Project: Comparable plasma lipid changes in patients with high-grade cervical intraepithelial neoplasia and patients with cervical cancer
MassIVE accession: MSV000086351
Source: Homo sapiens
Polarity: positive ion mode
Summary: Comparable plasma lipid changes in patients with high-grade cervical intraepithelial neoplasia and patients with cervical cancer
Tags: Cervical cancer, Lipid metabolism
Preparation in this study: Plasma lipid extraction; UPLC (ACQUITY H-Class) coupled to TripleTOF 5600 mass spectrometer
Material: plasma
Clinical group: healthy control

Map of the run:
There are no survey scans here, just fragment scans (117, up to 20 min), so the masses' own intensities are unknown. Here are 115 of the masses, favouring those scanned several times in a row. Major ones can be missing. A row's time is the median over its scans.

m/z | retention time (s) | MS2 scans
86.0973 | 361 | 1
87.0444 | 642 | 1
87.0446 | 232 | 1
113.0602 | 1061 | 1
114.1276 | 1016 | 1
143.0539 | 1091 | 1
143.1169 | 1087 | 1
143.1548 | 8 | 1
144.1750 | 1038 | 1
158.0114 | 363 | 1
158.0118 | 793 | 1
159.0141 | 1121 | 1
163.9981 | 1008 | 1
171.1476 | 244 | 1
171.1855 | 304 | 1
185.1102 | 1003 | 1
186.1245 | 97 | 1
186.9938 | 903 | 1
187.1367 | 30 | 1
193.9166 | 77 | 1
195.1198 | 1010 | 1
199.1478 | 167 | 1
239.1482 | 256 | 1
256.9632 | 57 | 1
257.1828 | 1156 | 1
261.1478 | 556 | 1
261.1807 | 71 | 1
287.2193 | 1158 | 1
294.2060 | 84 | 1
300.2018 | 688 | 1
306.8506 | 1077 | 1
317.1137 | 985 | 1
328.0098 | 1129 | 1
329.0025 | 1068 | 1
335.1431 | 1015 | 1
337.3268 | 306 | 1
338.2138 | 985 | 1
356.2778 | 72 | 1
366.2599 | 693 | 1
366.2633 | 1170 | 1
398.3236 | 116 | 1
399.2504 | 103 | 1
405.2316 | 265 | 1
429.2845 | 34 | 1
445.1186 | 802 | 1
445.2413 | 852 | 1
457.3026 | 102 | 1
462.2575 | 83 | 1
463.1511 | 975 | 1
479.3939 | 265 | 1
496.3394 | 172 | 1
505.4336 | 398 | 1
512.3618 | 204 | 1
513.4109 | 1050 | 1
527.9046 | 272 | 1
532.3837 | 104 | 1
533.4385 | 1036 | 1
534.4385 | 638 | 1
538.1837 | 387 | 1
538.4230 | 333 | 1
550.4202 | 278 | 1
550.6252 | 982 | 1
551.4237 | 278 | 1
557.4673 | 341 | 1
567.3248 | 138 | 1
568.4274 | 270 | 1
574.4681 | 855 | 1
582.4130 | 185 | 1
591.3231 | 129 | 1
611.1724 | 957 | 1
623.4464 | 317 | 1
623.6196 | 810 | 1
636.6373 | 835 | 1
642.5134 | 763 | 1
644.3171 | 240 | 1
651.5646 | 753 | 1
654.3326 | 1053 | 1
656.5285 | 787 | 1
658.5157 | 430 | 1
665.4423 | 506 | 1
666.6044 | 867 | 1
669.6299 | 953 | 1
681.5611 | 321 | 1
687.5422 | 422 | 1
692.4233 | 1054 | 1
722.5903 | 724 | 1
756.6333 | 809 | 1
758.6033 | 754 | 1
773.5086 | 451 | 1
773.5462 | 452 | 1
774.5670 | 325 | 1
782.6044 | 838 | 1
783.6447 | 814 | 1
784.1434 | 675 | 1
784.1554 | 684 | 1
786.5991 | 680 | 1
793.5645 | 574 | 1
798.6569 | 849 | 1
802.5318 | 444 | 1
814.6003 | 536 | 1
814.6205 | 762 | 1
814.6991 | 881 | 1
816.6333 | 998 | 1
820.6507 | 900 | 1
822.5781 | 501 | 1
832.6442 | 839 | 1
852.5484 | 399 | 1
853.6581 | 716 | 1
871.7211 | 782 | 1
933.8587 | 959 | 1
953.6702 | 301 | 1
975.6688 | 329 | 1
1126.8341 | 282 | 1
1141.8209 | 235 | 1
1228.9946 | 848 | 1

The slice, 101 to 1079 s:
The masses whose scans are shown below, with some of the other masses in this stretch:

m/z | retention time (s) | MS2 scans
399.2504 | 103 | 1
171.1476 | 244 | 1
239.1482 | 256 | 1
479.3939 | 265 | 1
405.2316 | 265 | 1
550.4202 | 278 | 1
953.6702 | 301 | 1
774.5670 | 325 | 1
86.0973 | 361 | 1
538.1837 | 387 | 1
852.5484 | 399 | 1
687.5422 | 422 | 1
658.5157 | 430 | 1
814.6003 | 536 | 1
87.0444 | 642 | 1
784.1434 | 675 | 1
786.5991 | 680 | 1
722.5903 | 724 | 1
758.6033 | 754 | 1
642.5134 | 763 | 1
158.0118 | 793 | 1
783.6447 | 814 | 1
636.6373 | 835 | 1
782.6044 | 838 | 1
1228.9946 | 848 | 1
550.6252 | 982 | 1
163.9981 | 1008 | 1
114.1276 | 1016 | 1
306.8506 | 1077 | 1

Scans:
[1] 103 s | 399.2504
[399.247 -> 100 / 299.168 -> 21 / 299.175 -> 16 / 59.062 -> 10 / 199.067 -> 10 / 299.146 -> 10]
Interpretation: Best ion formula, uncertain: C18H40O7P+.

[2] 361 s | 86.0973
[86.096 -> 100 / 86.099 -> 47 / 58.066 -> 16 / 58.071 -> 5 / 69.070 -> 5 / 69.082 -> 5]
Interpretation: [M+H]+ of C5H11N; best candidate, uncertain: Piperidine, C1CCNCC1.
Peak assignments:
- 86.096 = C5H12N+ (precursor)
- 69.070 = C5H9+ loss of NH3
- 58.066 = C3H8N+ loss of C2H4
Chance of each structure for C5H11N [M+H]+:
- Piperidine, C1CCNCC1 (0.52)
- 2-ethyl-2-methylaziridine, CCC1(C)CN1 (0.05)
- Cyclopentylamine, NC1CCCC1 (0.05)
- something else (0.38)

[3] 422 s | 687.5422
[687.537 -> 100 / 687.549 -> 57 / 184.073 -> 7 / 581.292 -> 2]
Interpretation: Ion C38H76N2O6P+, likely [M+H]+ of C38H75N2O6P; structure open. Likely class: Sphingolipids.
Peak assignments:
- 687.549 = C38H76N2O6P+ (precursor)
- 687.537 = C38H76N2O6P+ (precursor)
- 184.073 = C5H15NO4P+

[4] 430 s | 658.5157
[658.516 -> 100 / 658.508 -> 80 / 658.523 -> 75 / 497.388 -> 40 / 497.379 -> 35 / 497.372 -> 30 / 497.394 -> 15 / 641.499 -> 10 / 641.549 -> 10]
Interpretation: Best ion formula, uncertain: C37H73NO6P+. Another ion of the same compound would help confirm this.

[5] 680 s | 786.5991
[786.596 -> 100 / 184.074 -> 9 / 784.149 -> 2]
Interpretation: Best ion formula, uncertain: C44H85NO8P+. Likely class: Glycerophospholipids.
Peak assignments:
- 786.596 = C44H85NO8P+ (precursor)
- 184.074 = C5H15NO4P+

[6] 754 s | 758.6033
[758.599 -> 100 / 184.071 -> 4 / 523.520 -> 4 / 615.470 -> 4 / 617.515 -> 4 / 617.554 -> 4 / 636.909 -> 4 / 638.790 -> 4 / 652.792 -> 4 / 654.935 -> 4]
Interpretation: Best ion formula, uncertain: C43H85NO7P+.
Peak assignments:
- 758.599 = C43H85NO7P+ (precursor)
- 617.554 = C40H73O4+
- 615.470 = C35H68O6P+

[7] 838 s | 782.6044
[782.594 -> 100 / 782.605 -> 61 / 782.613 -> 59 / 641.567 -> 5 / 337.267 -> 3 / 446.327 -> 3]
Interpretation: Best ion formula, uncertain: C45H85NO7P+.
Peak assignments:
- 782.613 = C45H85NO7P+ (precursor)
- 782.605 = C45H85NO7P+ (precursor)
- 446.327 = C27H44NO4+

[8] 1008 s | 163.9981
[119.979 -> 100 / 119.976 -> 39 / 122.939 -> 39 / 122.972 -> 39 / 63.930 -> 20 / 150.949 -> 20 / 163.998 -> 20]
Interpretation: Reads as inorganic or metal-containing ion.

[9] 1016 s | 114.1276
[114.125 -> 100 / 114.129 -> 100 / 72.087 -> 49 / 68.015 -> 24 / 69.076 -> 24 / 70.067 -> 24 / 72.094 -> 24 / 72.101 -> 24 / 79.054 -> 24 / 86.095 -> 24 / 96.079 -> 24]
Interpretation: Best ion formula, uncertain: C7H16N+.

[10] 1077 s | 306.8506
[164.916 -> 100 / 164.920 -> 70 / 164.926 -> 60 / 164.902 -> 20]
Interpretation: Reads as inorganic or metal-containing ion.

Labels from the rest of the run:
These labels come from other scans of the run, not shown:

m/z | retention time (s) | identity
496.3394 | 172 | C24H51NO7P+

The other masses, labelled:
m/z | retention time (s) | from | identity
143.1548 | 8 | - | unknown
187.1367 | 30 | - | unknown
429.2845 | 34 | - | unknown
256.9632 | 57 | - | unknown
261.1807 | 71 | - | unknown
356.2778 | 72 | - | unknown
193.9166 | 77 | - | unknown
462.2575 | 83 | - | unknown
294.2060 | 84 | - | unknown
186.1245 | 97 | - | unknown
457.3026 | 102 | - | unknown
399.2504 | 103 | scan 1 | tentatively C18H40O7P+
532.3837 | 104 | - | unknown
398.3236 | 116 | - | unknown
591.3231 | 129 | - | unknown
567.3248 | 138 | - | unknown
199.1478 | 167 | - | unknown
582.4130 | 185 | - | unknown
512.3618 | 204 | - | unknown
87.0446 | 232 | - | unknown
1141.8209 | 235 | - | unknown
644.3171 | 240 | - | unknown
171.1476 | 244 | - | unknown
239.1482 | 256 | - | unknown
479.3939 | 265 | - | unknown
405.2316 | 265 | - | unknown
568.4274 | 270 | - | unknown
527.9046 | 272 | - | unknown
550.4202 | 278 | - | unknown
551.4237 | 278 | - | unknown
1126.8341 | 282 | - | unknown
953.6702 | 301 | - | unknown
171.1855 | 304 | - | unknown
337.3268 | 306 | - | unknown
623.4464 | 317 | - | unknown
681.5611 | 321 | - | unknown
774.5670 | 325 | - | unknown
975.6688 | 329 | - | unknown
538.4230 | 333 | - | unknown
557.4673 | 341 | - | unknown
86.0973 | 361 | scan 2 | tentatively Piperidine, C5H11N [M+H]+
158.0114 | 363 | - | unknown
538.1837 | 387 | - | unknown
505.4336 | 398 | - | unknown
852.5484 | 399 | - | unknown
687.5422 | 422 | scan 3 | probably C38H75N2O6P [M+H]+
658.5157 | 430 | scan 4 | tentatively C37H73NO6P+
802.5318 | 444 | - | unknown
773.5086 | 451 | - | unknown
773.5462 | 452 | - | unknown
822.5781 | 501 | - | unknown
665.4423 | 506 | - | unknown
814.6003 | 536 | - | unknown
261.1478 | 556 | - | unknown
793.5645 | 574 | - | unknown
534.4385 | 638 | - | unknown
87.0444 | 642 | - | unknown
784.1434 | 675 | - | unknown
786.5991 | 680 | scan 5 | tentatively C44H85NO8P+
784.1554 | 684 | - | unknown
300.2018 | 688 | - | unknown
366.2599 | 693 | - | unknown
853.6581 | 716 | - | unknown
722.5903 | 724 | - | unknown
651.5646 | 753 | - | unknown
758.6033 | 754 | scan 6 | tentatively C43H85NO7P+
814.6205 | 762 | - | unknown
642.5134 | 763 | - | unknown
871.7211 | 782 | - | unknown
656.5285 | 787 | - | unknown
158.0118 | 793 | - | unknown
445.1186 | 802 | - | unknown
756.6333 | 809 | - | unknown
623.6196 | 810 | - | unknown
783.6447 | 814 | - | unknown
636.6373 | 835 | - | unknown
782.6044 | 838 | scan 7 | tentatively C45H85NO7P+
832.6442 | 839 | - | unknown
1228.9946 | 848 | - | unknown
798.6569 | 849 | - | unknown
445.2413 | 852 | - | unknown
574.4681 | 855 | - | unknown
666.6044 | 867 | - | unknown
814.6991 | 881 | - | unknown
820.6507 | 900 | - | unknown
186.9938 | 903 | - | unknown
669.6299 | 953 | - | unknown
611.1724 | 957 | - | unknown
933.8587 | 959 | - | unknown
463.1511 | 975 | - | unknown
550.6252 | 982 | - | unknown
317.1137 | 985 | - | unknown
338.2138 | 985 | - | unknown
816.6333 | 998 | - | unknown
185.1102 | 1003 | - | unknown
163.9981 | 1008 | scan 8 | probably an inorganic or metal-containing ion
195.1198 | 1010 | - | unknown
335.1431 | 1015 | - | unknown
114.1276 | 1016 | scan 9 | tentatively C7H16N+
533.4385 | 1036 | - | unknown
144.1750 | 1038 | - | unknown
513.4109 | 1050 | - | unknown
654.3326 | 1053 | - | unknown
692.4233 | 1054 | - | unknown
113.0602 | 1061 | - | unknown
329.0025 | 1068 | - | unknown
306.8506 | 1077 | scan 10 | probably an inorganic or metal-containing ion
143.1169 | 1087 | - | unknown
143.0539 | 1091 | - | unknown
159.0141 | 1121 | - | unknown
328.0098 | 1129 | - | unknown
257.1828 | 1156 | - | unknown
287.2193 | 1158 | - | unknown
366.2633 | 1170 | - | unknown